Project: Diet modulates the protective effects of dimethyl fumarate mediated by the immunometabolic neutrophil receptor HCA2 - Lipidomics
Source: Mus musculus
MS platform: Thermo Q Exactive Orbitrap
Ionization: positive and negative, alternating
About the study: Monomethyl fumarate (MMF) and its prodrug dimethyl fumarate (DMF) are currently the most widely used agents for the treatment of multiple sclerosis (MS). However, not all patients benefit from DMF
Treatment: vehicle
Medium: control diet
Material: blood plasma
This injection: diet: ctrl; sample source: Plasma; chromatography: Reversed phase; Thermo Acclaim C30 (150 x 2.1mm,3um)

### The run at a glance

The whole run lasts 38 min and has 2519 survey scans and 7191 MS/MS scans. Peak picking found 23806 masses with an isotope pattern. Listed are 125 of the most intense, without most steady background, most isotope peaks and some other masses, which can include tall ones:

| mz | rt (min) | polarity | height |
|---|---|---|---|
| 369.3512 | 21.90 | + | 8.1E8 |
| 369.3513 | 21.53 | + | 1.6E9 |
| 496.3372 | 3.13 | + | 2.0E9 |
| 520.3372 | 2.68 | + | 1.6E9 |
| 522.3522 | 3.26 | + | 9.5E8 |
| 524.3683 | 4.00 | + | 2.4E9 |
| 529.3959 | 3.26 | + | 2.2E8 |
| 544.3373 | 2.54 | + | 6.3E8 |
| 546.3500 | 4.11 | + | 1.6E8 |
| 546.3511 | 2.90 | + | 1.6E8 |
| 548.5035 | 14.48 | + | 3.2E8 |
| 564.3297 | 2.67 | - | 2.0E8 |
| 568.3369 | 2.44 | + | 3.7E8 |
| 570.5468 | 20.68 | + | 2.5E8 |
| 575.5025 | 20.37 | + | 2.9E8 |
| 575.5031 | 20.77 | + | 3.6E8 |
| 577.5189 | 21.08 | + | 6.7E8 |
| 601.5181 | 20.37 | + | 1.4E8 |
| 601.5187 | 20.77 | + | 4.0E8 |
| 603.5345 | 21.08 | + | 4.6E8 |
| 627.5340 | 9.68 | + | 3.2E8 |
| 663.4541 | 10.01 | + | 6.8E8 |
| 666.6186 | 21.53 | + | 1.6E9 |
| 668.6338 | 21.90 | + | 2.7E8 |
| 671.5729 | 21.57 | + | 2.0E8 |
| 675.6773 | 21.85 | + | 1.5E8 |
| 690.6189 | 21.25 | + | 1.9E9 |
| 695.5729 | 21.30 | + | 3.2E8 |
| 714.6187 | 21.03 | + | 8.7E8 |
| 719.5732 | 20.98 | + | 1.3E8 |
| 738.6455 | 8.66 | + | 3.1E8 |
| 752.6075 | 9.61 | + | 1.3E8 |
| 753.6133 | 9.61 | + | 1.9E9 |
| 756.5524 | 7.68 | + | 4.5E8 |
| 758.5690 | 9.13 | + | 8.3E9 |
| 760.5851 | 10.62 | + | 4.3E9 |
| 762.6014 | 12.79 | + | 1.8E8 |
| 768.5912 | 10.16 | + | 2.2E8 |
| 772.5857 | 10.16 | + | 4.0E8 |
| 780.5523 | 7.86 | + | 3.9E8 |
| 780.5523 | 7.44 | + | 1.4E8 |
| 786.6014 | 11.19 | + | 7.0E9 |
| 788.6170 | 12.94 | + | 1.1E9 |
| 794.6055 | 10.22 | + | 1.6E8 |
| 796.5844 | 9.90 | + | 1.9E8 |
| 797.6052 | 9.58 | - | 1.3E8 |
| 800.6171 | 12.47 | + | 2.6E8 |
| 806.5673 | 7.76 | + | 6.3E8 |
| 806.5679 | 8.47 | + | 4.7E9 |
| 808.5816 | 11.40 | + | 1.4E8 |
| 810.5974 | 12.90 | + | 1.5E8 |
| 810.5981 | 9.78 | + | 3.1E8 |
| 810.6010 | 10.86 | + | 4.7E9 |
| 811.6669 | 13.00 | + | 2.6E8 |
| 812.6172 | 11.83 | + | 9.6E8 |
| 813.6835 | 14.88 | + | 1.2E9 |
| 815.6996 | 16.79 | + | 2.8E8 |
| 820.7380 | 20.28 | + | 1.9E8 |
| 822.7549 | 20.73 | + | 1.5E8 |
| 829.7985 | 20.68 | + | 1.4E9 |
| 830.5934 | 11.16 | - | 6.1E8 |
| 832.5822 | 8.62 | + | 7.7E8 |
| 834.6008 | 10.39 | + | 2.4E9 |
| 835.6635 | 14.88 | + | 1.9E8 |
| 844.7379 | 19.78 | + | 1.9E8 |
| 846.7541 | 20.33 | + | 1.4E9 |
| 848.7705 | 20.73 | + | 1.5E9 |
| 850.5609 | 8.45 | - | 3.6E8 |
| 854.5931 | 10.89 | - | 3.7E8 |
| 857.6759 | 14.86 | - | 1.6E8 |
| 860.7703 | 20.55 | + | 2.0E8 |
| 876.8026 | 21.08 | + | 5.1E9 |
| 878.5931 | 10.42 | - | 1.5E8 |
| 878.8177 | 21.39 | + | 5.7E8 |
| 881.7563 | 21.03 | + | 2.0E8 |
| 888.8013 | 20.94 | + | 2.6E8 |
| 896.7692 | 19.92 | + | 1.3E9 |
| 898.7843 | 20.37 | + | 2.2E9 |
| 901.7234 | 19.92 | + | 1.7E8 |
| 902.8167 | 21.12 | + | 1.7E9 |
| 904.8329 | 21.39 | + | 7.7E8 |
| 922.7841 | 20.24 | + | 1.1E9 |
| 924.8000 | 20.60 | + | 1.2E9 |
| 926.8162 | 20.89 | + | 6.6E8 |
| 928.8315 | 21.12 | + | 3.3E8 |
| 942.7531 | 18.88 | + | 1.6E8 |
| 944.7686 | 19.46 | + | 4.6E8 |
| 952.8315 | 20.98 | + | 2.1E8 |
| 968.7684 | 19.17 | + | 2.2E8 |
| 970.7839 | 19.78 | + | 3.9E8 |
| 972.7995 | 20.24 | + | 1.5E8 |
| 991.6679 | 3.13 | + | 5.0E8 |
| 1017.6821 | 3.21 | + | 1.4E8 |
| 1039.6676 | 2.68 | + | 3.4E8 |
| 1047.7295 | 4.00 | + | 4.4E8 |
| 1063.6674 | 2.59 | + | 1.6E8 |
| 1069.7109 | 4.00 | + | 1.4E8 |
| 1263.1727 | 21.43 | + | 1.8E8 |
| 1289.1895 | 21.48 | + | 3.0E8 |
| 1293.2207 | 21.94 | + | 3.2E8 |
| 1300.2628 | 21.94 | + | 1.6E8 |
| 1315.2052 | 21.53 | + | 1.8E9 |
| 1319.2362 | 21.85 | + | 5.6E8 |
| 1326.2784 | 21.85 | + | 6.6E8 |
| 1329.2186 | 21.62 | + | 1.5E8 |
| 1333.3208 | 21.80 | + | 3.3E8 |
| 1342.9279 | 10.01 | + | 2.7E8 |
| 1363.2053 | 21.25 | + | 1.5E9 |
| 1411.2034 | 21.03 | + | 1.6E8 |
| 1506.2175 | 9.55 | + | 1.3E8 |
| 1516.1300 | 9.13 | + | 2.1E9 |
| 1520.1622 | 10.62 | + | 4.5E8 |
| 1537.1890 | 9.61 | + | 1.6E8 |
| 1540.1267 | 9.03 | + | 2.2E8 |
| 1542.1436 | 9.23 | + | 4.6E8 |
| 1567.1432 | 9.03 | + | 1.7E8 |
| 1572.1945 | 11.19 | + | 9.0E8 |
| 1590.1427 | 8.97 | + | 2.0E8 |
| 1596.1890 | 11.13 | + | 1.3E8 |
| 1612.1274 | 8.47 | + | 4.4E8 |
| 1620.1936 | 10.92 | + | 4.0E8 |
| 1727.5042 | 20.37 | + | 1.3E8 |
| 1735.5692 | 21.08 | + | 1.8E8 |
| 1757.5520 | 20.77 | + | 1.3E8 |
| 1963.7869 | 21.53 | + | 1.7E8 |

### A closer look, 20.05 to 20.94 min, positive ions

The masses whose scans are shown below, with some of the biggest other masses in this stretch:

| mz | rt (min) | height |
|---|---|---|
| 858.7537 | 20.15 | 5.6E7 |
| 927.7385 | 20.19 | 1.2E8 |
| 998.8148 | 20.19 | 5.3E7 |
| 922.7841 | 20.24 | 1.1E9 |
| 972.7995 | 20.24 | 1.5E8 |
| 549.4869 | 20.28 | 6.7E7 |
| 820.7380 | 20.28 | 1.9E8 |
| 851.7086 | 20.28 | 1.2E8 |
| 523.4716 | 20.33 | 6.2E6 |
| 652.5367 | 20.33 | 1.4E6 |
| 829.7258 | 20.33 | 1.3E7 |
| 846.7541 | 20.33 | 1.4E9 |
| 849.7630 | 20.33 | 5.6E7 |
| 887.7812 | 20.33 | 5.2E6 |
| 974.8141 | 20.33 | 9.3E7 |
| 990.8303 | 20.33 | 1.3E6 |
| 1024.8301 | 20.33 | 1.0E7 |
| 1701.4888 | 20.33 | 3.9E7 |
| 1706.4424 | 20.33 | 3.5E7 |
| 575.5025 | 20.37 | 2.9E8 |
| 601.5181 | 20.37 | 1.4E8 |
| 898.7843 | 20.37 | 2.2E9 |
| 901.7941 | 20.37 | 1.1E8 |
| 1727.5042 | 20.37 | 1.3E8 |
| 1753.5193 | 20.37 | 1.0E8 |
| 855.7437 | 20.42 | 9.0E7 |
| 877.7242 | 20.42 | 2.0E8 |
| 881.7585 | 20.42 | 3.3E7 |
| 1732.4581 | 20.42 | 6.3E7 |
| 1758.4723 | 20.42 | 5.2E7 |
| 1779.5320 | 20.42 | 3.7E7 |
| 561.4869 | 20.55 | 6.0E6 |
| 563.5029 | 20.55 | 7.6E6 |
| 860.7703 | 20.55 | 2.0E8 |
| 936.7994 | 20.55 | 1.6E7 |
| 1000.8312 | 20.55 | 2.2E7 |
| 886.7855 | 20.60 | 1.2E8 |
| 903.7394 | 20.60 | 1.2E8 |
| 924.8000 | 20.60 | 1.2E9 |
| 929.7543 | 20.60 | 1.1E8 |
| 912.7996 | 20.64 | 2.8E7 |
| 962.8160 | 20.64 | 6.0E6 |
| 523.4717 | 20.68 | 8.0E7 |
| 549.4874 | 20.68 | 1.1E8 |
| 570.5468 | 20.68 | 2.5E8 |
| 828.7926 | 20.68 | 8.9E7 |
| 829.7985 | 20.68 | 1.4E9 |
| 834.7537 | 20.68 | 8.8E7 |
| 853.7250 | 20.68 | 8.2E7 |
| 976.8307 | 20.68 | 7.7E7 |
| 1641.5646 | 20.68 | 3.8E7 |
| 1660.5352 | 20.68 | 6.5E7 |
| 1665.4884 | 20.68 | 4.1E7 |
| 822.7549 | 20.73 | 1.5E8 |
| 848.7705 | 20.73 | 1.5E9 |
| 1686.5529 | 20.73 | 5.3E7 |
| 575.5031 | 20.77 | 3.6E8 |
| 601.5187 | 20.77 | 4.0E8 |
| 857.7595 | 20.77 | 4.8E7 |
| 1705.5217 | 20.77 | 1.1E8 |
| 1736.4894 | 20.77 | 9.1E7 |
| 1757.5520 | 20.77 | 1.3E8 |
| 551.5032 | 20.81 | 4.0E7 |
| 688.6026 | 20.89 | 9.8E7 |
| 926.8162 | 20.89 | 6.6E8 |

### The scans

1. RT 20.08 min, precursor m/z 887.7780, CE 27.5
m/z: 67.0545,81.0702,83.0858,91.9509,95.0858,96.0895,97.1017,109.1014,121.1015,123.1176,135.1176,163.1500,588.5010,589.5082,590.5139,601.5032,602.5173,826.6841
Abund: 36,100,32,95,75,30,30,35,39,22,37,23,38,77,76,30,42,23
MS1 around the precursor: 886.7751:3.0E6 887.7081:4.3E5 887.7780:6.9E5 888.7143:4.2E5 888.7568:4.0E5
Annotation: Composition C55H103N2O6+; not identified further. Another ion of the same compound would help confirm this.
Peak assignments: 602.5173 = C38H68NO4+ | 590.5139 = C37H68NO4+ | 589.5082 = C37H67NO4+• | 588.5010 = C37H66NO4+ | 135.1176 = C10H15+ | 123.1176 = C9H15+ | 121.1015 = C9H13+ | 109.1014 = C8H13+ | 97.1017 = C7H13+ | 95.0858 = C7H11+ | 83.0858 = C6H11+ | 81.0702 = C6H9+ | 67.0545 = C5H7+

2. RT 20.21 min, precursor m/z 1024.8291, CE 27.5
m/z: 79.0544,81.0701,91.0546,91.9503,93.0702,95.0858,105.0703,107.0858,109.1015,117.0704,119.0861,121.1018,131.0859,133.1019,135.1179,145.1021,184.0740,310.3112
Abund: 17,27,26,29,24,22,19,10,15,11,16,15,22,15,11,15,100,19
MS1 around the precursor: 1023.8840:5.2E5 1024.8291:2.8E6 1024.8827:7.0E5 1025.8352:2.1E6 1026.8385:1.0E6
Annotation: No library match. No formula scored well. Fragments with one fitting formula: 145.1021 C11H13+, 135.1179 C10H15+, 133.1019 C10H13+, 131.0859 C10H11+, 121.1018 C9H13+, 119.0861 C9H11+, 117.0704 C9H9+, 109.1015 C8H13+, 107.0858 C8H11+, 105.0703 C8H9+, 95.0858 C7H11+, 93.0702 C7H9+, 91.0546 C7H7+, 81.0701 C6H9+, 79.0544 C6H7+. Commonly read as 91.0546 (benzyl or tropylium), though other structures fit.

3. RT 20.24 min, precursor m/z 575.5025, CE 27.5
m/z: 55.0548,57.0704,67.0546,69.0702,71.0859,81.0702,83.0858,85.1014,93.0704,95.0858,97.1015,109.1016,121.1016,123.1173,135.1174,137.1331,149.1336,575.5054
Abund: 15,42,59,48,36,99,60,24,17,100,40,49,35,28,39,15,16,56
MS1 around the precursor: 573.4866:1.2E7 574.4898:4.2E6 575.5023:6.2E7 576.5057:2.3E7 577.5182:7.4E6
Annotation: Composition C37H67O4+; not identified further. Likely class: Glycerolipids.
Peak assignments: 575.5054 = C37H67O4+ precursor | 149.1336 = C11H17+ | 137.1331 = C10H17+ | 135.1174 = C10H15+ | 123.1173 = C9H15+ | 121.1016 = C9H13+ | 109.1016 = C8H13+ | 97.1015 = C7H13+ | 95.0858 = C7H11+ | 93.0704 = C7H9+ | 85.1014 = C6H13+ | 83.0858 = C6H11+ | 81.0702 = C6H9+ | 71.0859 = C5H11+ | 69.0702 = C5H9+ | 67.0546 = C5H7+ | 57.0704 = C4H9+ | 55.0548 = C4H7+

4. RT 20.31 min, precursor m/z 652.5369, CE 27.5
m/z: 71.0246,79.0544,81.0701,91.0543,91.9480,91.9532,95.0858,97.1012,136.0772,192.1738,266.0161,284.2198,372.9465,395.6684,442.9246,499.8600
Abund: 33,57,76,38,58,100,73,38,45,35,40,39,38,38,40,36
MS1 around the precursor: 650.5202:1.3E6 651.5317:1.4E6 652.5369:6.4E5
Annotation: Best ion formula, uncertain: C43H71O4+. The selected precursor is its M+1 isotope peak.

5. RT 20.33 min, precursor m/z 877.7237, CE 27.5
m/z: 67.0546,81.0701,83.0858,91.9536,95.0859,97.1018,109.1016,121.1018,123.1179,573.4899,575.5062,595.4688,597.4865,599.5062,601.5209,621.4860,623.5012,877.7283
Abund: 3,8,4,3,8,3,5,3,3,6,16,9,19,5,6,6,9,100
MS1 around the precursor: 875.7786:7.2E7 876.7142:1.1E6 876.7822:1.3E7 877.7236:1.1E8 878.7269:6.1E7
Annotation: Ion C55H98NaO6+, likely [M+Na]+ of C55H98O6; structure open.
Peak assignments: 877.7283 = C55H98NaO6+ precursor | 621.4860 = C39H66NaO4+ | 595.4688 = C37H64NaO4+ | 123.1179 = C9H15+ | 121.1018 = C9H13+ | 109.1016 = C8H13+ | 97.1018 = C7H13+ | 95.0859 = C7H11+ | 83.0858 = C6H11+ | 81.0701 = C6H9+ | 67.0546 = C5H7+

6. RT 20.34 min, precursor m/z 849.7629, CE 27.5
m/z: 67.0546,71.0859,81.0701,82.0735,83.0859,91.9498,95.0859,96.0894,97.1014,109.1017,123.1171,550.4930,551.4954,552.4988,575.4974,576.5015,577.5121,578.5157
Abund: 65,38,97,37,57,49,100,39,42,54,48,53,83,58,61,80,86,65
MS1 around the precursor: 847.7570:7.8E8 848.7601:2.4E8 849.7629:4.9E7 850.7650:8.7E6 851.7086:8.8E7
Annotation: Composition C52H101N2O6+; not identified further. Another ion of the same compound would help confirm this.
Peak assignments: 578.5157 = C36H68NO4+ | 577.5121 = C36H67NO4+• | 576.5015 = C36H66NO4+ | 575.4974 = C32H67N2O6+ | 552.4988 = C34H66NO4+ | 123.1171 = C9H15+ | 109.1017 = C8H13+ | 97.1014 = C7H13+ | 95.0859 = C7H11+ | 83.0859 = C6H11+ | 81.0701 = C6H9+ | 71.0859 = C5H11+ | 67.0546 = C5H7+

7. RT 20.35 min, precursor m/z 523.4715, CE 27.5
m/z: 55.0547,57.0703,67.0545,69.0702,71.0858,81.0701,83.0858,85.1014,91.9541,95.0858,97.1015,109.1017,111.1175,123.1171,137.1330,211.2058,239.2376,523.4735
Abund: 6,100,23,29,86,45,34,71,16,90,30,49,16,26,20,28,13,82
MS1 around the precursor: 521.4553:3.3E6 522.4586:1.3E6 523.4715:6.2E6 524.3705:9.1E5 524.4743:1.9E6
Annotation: Ion C33H63O4+, likely [M+H-H2O]+ of C33H64O5; structure open.
Peak assignments: 523.4735 = C33H63O4+ precursor | 239.2376 = C16H31O+ | 211.2058 = C14H27O+ | 137.1330 = C10H17+ | 123.1171 = C9H15+ | 111.1175 = C8H15+ | 109.1017 = C8H13+ | 97.1015 = C7H13+ | 95.0858 = C7H11+ | 85.1014 = C6H13+ | 83.0858 = C6H11+ | 81.0701 = C6H9+ | 71.0858 = C5H11+ | 69.0702 = C5H9+ | 67.0545 = C5H7+ | 57.0703 = C4H9+ | 55.0547 = C4H7+

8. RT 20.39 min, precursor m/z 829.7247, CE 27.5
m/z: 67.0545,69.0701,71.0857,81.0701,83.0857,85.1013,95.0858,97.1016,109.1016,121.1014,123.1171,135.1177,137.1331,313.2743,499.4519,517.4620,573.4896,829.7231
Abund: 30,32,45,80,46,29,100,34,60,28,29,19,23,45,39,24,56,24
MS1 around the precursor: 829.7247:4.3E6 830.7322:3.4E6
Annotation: Best ion formula, uncertain: C53H97O6+.
Peak assignments: 829.7231 = C53H97O6+ precursor | 573.4896 = C37H65O4+ | 517.4620 = C34H61O3+ | 499.4519 = C34H59O2+ | 313.2743 = C19H37O3+ | 137.1331 = C10H17+ | 135.1177 = C10H15+ | 123.1171 = C9H15+ | 121.1014 = C9H13+ | 109.1016 = C8H13+ | 97.1016 = C7H13+ | 95.0858 = C7H11+ | 85.1013 = C6H13+ | 83.0857 = C6H11+ | 81.0701 = C6H9+ | 71.0857 = C5H11+ | 69.0701 = C5H9+ | 67.0545 = C5H7+

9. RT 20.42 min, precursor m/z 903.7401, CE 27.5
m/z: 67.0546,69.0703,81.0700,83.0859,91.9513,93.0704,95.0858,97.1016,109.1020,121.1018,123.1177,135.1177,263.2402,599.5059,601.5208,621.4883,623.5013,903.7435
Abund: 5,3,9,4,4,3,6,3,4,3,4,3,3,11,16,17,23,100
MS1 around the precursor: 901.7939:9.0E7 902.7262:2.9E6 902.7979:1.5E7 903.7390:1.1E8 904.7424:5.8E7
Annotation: Ion C57H100NaO6+, likely [M+Na]+ of C57H100O6; structure open.
Peak assignments: 903.7435 = C57H100NaO6+ precursor | 135.1177 = C10H15+ | 123.1177 = C9H15+ | 121.1018 = C9H13+ | 109.1020 = C8H13+ | 97.1016 = C7H13+ | 95.0858 = C7H11+ | 93.0704 = C7H9+ | 83.0859 = C6H11+ | 81.0700 = C6H9+ | 69.0703 = C5H9+ | 67.0546 = C5H7+

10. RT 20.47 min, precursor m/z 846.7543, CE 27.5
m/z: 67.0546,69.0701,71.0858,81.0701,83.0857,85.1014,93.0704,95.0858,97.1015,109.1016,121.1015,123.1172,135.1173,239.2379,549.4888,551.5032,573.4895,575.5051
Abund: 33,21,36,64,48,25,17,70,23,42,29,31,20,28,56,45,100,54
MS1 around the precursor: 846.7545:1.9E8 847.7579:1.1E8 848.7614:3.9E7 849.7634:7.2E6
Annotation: Appears at about the same time as scan 8, and the two masses fit one molecule, C53H96O6, as [M+H]+ there and [M+NH4]+ here. Level 3: TG 50:3 | C53H96O6 | [M+NH4]+.
Peak assignments: 575.5051 = C37H67O4+ | 573.4895 = C37H65O4+ | 551.5032 = C35H67O4+ | 549.4888 = C35H65O4+ | 239.2379 = C16H31O+ | 135.1173 = C10H15+ | 123.1172 = C9H15+ | 121.1015 = C9H13+ | 109.1016 = C8H13+ | 97.1015 = C7H13+ | 95.0858 = C7H11+ | 93.0704 = C7H9+ | 85.1014 = C6H13+ | 83.0857 = C6H11+ | 81.0701 = C6H9+ | 71.0858 = C5H11+ | 69.0701 = C5H9+ | 67.0546 = C5H7+

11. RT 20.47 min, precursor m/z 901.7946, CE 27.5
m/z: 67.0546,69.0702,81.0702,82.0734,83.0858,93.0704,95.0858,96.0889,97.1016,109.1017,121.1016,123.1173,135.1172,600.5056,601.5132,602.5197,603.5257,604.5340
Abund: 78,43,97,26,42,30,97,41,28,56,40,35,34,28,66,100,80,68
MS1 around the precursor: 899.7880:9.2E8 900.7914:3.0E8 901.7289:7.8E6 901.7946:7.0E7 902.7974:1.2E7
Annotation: Composition C56H105N2O6+; not identified further. Another ion of the same compound would help confirm this.
Peak assignments: 604.5340 = C38H70NO4+ | 603.5257 = C38H69NO4+• | 602.5197 = C38H68NO4+ | 601.5132 = C34H69N2O6+ | 135.1172 = C10H15+ | 123.1173 = C9H15+ | 121.1016 = C9H13+ | 109.1017 = C8H13+ | 97.1016 = C7H13+ | 95.0858 = C7H11+ | 93.0704 = C7H9+ | 83.0858 = C6H11+ | 81.0702 = C6H9+ | 69.0702 = C5H9+ | 67.0546 = C5H7+

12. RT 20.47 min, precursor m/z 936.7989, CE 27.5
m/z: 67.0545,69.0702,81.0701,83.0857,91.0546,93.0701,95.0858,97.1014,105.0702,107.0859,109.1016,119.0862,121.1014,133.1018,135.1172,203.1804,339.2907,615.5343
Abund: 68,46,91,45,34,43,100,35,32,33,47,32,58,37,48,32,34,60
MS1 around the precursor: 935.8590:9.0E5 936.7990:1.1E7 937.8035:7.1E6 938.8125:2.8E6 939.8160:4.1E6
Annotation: Best ion formula, uncertain: C60H106NO6+.
Peak assignments: 615.5343 = C40H71O4+ | 339.2907 = C21H39O3+ | 203.1804 = C15H23+ | 135.1172 = C10H15+ | 133.1018 = C10H13+ | 121.1014 = C9H13+ | 119.0862 = C9H11+ | 109.1016 = C8H13+ | 107.0859 = C8H11+ | 105.0702 = C8H9+ | 97.1014 = C7H13+ | 95.0858 = C7H11+ | 93.0701 = C7H9+ | 91.0546 = C7H7+ | 83.0857 = C6H11+ | 81.0701 = C6H9+ | 69.0702 = C5H9+ | 67.0545 = C5H7+

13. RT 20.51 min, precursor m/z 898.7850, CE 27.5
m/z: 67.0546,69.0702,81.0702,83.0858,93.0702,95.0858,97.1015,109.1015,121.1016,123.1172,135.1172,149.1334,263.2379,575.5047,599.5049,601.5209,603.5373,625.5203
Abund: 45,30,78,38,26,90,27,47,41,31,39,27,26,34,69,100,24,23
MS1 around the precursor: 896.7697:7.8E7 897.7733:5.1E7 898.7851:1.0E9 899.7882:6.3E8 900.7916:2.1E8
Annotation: triacylglycerol; TG 54:5; C57H100O6; [M+NH4]+.
Peak assignments: 625.5203 = C41H69O4+ | 603.5373 = C39H71O4+ | 601.5209 = C39H69O4+ | 599.5049 = C39H67O4+ | 575.5047 = C37H67O4+ | 263.2379 = C18H31O+ | 149.1334 = C11H17+ | 135.1172 = C10H15+ | 123.1172 = C9H15+ | 121.1016 = C9H13+ | 109.1015 = C8H13+ | 97.1015 = C7H13+ | 95.0858 = C7H11+ | 93.0702 = C7H9+ | 83.0858 = C6H11+ | 81.0702 = C6H9+ | 69.0702 = C5H9+ | 67.0546 = C5H7+

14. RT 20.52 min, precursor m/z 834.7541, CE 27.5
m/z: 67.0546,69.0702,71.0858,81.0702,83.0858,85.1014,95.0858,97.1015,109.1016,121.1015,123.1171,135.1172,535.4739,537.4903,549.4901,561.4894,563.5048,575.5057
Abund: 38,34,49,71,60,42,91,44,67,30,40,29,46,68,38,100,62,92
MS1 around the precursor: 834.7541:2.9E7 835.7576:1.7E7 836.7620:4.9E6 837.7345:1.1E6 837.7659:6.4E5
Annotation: Level 3: TG 49:2 | C52H96O6 | [M+NH4]+. Sum composition; the individual chains are not resolved.
Peak assignments: 575.5057 = C37H67O4+ | 563.5048 = C36H67O4+ | 561.4894 = C36H65O4+ | 549.4901 = C35H65O4+ | 537.4903 = C34H65O4+ | 535.4739 = C34H63O4+ | 135.1172 = C10H15+ | 123.1171 = C9H15+ | 121.1015 = C9H13+ | 109.1016 = C8H13+ | 97.1015 = C7H13+ | 95.0858 = C7H11+ | 85.1014 = C6H13+ | 83.0858 = C6H11+ | 81.0702 = C6H9+ | 71.0858 = C5H11+ | 69.0702 = C5H9+ | 67.0546 = C5H7+

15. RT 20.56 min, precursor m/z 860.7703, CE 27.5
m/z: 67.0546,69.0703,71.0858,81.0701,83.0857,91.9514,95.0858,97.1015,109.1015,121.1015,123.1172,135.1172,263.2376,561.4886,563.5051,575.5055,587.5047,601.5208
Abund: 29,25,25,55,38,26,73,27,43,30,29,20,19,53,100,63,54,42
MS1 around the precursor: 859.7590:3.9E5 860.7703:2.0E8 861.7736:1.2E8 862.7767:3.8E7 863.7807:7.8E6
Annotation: triacylglycerol; TG 51:3; C54H98O6; [M+NH4]+.
Peak assignments: 601.5208 = C39H69O4+ | 587.5047 = C38H67O4+ | 575.5055 = C37H67O4+ | 563.5051 = C36H67O4+ | 561.4886 = C36H65O4+ | 263.2376 = C18H31O+ | 135.1172 = C10H15+ | 123.1172 = C9H15+ | 121.1015 = C9H13+ | 109.1015 = C8H13+ | 97.1015 = C7H13+ | 95.0858 = C7H11+ | 83.0857 = C6H11+ | 81.0701 = C6H9+ | 71.0858 = C5H11+ | 69.0703 = C5H9+ | 67.0546 = C5H7+

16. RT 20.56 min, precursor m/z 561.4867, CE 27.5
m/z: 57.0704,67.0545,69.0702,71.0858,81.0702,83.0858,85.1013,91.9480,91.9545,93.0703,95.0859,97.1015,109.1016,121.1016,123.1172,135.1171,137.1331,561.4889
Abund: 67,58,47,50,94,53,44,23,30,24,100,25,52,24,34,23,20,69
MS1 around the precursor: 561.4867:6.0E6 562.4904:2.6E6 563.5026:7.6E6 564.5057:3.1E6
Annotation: Comes out with scan 15, whose fragments include this mass, so it may be a piece formed before the scan. From this scan alone: Composition C36H65O4+; not identified further.
Peak assignments: 561.4889 = C36H65O4+ precursor | 137.1331 = C10H17+ | 135.1171 = C10H15+ | 123.1172 = C9H15+ | 121.1016 = C9H13+ | 109.1016 = C8H13+ | 97.1015 = C7H13+ | 95.0859 = C7H11+ | 93.0703 = C7H9+ | 85.1013 = C6H13+ | 83.0858 = C6H11+ | 81.0702 = C6H9+ | 71.0858 = C5H11+ | 69.0702 = C5H9+ | 67.0545 = C5H7+ | 57.0704 = C4H9+
Candidates for C36H66O5 [M+H-H2O]+, with the chance of each: CCCCCCC(O)CC=CCCCCCCCC(=O)OC(=O)CCCCCCCC=CCC(O)CCCCCC, p=0.04 | CCCCCC=CCC(CCCCCCCCC(=O)O)OC(CC=CCCCCC)CCCCCCCCC(=O)O, p=0.04 | CCCCCCC(CC=CCCCCCCCC(=O)O)OC(CC=CCCCCCCCC(=O)O)CCCCCC, p=0.04 | CCCCCCC(O)CC=CCCCCCCCC(=O)OC(CC=CCCCCCCCC(=O)O)CCCCCC, p=0.03 | other, p=0.85

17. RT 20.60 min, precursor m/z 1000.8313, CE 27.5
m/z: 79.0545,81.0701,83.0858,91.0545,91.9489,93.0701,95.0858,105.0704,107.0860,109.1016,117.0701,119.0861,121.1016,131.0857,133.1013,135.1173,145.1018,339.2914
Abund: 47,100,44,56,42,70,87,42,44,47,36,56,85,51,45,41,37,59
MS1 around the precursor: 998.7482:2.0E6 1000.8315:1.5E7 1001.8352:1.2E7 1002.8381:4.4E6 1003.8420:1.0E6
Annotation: Best ion formula, uncertain: C65H110NO6+.
Peak assignments: 339.2914 = C21H39O3+ | 145.1018 = C11H13+ | 135.1173 = C10H15+ | 133.1013 = C10H13+ | 131.0857 = C10H11+ | 121.1016 = C9H13+ | 119.0861 = C9H11+ | 117.0701 = C9H9+ | 109.1016 = C8H13+ | 107.0860 = C8H11+ | 105.0704 = C8H9+ | 95.0858 = C7H11+ | 93.0701 = C7H9+ | 91.0545 = C7H7+ | 83.0858 = C6H11+ | 81.0701 = C6H9+ | 79.0545 = C6H7+

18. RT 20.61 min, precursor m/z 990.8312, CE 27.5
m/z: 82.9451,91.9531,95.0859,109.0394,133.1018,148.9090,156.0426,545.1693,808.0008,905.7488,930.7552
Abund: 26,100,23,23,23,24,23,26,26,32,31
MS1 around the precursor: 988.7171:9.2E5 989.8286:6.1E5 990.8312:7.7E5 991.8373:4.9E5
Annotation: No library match. No formula scored well. Fragments with one fitting formula: 133.1018 C10H13+, 95.0859 C7H11+.

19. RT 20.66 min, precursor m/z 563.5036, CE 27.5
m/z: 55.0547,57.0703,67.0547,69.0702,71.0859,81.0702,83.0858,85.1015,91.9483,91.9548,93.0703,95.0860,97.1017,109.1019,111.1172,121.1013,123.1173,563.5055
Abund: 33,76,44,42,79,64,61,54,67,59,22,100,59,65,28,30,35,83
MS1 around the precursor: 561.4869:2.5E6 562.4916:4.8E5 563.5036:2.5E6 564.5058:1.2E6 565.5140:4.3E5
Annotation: Appears at about the same time as scan 15, which has this ion among its fragments, so it may be a piece formed before the scan. From this scan alone: Ion C36H67O4+, likely [M+H-H2O]+ of C36H68O5; structure open.
Peak assignments: 563.5055 = C36H67O4+ precursor | 123.1173 = C9H15+ | 121.1013 = C9H13+ | 111.1172 = C8H15+ | 109.1019 = C8H13+ | 97.1017 = C7H13+ | 95.0860 = C7H11+ | 93.0703 = C7H9+ | 85.1015 = C6H13+ | 83.0858 = C6H11+ | 81.0702 = C6H9+ | 71.0859 = C5H11+ | 69.0702 = C5H9+ | 67.0547 = C5H7+ | 57.0703 = C4H9+ | 55.0547 = C4H7+

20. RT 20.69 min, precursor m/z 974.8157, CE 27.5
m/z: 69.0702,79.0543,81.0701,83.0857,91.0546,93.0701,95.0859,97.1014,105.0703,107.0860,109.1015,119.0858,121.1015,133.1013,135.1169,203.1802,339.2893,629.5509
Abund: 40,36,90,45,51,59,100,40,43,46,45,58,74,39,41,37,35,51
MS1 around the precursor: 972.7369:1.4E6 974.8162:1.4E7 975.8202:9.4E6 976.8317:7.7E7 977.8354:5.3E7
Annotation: Composition C63H108NO6+; not identified further.
Peak assignments: 629.5509 = C41H73O4+ | 339.2893 = C21H39O3+ | 203.1802 = C15H23+ | 135.1169 = C10H15+ | 133.1013 = C10H13+ | 121.1015 = C9H13+ | 119.0858 = C9H11+ | 109.1015 = C8H13+ | 107.0860 = C8H11+ | 105.0703 = C8H9+ | 97.1014 = C7H13+ | 95.0859 = C7H11+ | 93.0701 = C7H9+ | 91.0546 = C7H7+ | 83.0857 = C6H11+ | 81.0701 = C6H9+ | 79.0543 = C6H7+ | 69.0702 = C5H9+

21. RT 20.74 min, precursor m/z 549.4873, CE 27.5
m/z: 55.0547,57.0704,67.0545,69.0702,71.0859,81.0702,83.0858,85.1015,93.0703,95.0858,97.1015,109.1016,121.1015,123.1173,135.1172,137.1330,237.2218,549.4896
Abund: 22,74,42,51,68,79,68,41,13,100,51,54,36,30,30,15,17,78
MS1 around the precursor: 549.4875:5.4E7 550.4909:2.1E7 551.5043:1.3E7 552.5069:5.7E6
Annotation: Ion C35H65O4+, likely [M+H-H2O]+ of C35H66O5; structure open.
Peak assignments: 549.4896 = C35H65O4+ precursor | 237.2218 = C16H29O+ | 137.1330 = C10H17+ | 135.1172 = C10H15+ | 123.1173 = C9H15+ | 121.1015 = C9H13+ | 109.1016 = C8H13+ | 97.1015 = C7H13+ | 95.0858 = C7H11+ | 93.0703 = C7H9+ | 85.1015 = C6H13+ | 83.0858 = C6H11+ | 81.0702 = C6H9+ | 71.0859 = C5H11+ | 69.0702 = C5H9+ | 67.0545 = C5H7+ | 57.0704 = C4H9+ | 55.0547 = C4H7+

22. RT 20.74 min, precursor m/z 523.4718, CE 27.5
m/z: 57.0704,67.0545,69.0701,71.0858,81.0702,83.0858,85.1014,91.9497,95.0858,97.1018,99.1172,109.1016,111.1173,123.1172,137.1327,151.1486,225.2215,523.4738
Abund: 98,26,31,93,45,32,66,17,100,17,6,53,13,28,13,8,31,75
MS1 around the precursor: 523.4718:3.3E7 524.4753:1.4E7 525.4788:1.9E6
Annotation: Ion C33H63O4+, likely [M+H-H2O]+ of C33H64O5; structure open.
Peak assignments: 523.4738 = C33H63O4+ precursor | 225.2215 = C15H29O+ | 151.1486 = C11H19+ | 137.1327 = C10H17+ | 123.1172 = C9H15+ | 111.1173 = C8H15+ | 109.1016 = C8H13+ | 99.1172 = C7H15+ | 97.1018 = C7H13+ | 95.0858 = C7H11+ | 85.1014 = C6H13+ | 83.0858 = C6H11+ | 81.0702 = C6H9+ | 71.0858 = C5H11+ | 69.0701 = C5H9+ | 67.0545 = C5H7+ | 57.0704 = C4H9+

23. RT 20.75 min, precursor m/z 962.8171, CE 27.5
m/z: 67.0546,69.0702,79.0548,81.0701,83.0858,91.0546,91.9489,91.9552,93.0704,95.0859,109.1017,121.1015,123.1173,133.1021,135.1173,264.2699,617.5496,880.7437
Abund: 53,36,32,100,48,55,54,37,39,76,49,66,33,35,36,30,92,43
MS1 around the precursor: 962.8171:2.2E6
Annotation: Composition C62H108NO6+; not identified further.
Peak assignments: 880.7437 = C56H98NO6+ | 617.5496 = C40H73O4+ | 264.2699 = C18H34N+ | 135.1173 = C10H15+ | 133.1021 = C10H13+ | 123.1173 = C9H15+ | 121.1015 = C9H13+ | 109.1017 = C8H13+ | 95.0859 = C7H11+ | 93.0704 = C7H9+ | 91.0546 = C7H7+ | 83.0858 = C6H11+ | 81.0701 = C6H9+ | 79.0548 = C6H7+ | 69.0702 = C5H9+ | 67.0546 = C5H7+

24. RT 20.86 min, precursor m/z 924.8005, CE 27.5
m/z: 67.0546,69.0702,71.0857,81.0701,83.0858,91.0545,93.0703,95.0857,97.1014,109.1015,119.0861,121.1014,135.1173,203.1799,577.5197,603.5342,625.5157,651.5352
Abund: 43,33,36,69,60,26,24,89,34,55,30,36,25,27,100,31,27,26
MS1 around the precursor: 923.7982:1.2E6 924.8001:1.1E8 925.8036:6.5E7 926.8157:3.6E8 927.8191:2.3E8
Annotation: Lipid: TG 56:6 (C59H102O6, [M+NH4]+).
Peak assignments: 651.5352 = C43H71O4+ | 603.5342 = C39H71O4+ | 577.5197 = C37H69O4+ | 203.1799 = C15H23+ | 135.1173 = C10H15+ | 121.1014 = C9H13+ | 119.0861 = C9H11+ | 109.1015 = C8H13+ | 97.1014 = C7H13+ | 95.0857 = C7H11+ | 93.0703 = C7H9+ | 91.0545 = C7H7+ | 83.0858 = C6H11+ | 81.0701 = C6H9+ | 71.0857 = C5H11+ | 69.0702 = C5H9+ | 67.0546 = C5H7+

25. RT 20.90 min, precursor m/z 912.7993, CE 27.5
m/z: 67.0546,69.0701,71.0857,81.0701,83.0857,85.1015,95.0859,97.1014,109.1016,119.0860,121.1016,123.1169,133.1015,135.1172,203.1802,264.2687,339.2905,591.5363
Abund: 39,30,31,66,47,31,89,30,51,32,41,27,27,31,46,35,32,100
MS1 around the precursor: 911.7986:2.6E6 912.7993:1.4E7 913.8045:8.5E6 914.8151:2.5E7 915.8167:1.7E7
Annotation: Composition C58H106NO6+; not identified further.
Peak assignments: 591.5363 = C38H71O4+ | 339.2905 = C21H39O3+ | 264.2687 = C18H34N+ | 203.1802 = C15H23+ | 135.1172 = C10H15+ | 133.1015 = C10H13+ | 123.1169 = C9H15+ | 121.1016 = C9H13+ | 119.0860 = C9H11+ | 109.1016 = C8H13+ | 97.1014 = C7H13+ | 95.0859 = C7H11+ | 85.1015 = C6H13+ | 83.0857 = C6H11+ | 81.0701 = C6H9+ | 71.0857 = C5H11+ | 69.0701 = C5H9+ | 67.0546 = C5H7+

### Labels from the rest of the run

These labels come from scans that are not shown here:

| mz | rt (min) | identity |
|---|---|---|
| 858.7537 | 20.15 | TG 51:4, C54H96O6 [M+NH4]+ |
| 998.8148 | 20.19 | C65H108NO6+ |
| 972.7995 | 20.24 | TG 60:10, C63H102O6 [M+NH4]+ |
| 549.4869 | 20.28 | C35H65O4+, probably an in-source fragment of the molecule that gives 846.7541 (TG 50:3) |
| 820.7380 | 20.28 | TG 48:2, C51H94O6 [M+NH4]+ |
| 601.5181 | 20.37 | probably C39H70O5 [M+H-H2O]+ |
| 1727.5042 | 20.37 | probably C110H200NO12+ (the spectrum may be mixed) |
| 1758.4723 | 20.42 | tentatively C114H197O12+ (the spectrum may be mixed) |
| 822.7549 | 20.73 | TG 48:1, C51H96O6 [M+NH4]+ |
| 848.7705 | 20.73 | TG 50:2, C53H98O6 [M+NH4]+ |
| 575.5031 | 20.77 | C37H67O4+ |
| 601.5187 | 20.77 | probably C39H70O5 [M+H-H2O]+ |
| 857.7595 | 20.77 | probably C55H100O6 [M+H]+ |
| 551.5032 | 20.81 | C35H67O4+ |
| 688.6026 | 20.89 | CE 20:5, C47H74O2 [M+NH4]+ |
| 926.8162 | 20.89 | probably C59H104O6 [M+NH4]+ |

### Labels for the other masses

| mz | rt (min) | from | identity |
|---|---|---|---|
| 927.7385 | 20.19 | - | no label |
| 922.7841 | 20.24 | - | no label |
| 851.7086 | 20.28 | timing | probably [M+Na]+ of the molecule that gives 846.7541 (TG 50:3) |
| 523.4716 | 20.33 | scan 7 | probably C33H64O5 [M+H-H2O]+ |
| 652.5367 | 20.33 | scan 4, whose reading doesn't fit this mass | no label |
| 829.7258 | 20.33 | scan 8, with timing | probably [M+H]+ of the molecule that gives 846.7541 (TG 50:3) |
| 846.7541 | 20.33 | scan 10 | TG 50:3, C53H96O6 [M+NH4]+ |
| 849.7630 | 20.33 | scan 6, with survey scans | probably an isotope peak of 846.7541, and not the ion that its scan alone suggests |
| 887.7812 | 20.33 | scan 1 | probably C55H103N2O6+ |
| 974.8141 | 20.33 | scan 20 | C63H108NO6+ |
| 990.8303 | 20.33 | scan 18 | no label |
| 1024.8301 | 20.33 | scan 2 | no label |
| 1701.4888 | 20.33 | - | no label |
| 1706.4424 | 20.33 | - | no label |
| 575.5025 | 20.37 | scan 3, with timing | C37H67O4+, probably an in-source fragment of the molecule that gives 898.7843 (TG 54:5) |
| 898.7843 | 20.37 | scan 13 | TG 54:5, C57H100O6 [M+NH4]+ |
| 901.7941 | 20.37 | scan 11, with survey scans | probably an isotope peak of 898.7843, and not the ion that its scan alone suggests |
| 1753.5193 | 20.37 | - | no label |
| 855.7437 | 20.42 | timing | probably [M+H]+ of the molecule that gives 877.7242 (C55H98O6) |
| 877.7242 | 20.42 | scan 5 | probably C55H98O6 [M+Na]+ |
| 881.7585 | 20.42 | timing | probably [M+H]+ of the molecule that gives 898.7843 (TG 54:5) |
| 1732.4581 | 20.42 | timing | probably [2M+Na]+ of the molecule that gives 877.7242 (C55H98O6) |
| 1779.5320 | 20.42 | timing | probably [2M+NH4]+ of the molecule that gives 898.7843 (TG 54:5) |
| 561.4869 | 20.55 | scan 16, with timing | C36H65O4+, probably an in-source fragment of the molecule that gives 860.7703 (TG 51:3) |
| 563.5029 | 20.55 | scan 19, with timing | C36H67O4+, probably an in-source fragment of the molecule that gives 860.7703 (TG 51:3) |
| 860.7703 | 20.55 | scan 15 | TG 51:3, C54H98O6 [M+NH4]+ |
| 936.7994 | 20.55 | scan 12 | tentatively C60H106NO6+ |
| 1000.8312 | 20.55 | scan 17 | tentatively C65H110NO6+ |
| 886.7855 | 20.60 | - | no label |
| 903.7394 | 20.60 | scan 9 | probably C57H100O6 [M+Na]+ |
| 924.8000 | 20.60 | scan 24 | TG 56:6, C59H102O6 [M+NH4]+ |
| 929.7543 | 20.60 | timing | probably [M+Na]+ of the molecule that gives 924.8000 (TG 56:6) |
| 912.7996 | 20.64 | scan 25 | C58H106NO6+ |
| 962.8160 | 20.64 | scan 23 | C62H108NO6+ |
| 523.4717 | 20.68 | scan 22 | probably C33H64O5 [M+H-H2O]+ |
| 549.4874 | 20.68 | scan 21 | probably C35H66O5 [M+H-H2O]+ |
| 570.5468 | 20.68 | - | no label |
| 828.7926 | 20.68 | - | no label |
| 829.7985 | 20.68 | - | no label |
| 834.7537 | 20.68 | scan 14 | TG 49:2, C52H96O6 [M+NH4]+ |
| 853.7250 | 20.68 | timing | probably [M+Na]+ of the molecule that gives 848.7705 (TG 50:2) |
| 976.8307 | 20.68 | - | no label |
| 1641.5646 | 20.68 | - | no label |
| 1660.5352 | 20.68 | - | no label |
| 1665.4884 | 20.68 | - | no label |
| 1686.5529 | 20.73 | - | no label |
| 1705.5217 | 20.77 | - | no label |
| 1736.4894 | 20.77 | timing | probably [2M+Na]+ of the molecule that gives 857.7595 (C55H100O6) |
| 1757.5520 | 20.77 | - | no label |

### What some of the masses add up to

- At 20.33 min, 4 masses probably come from one molecule, TG 50:3 (C53H96O6): 846.7541 [M+NH4]+, 829.7258 [M+H]+, 851.7086 [M+Na]+ and 549.4869 fragment.
- At 20.37 min, 4 masses probably come from one molecule, TG 54:5 (C57H100O6): 898.7843 [M+NH4]+, 881.7585 [M+H]+, 1779.5320 [2M+NH4]+ and 575.5025 fragment.
- At 20.42 min, 3 masses probably come from one molecule, C55H98O6: 877.7242 [M+Na]+, 855.7437 [M+H]+ and 1732.4581 [2M+Na]+.
- At 20.55 min, 3 masses probably come from one molecule, TG 51:3 (C54H98O6): 860.7703 [M+NH4]+, 561.4869 fragment and 563.5029 fragment.
- At 20.60 min, 2 masses probably come from one molecule, TG 56:6 (C59H102O6): 924.8000 [M+NH4]+ and 929.7543 [M+Na]+.
- At 20.73 min, 2 masses probably come from one molecule, TG 50:2 (C53H98O6): 848.7705 [M+NH4]+ and 853.7250 [M+Na]+.
- At 20.77 min, 2 masses probably come from one molecule, C55H100O6: 857.7595 [M+H]+ and 1736.4894 [2M+Na]+.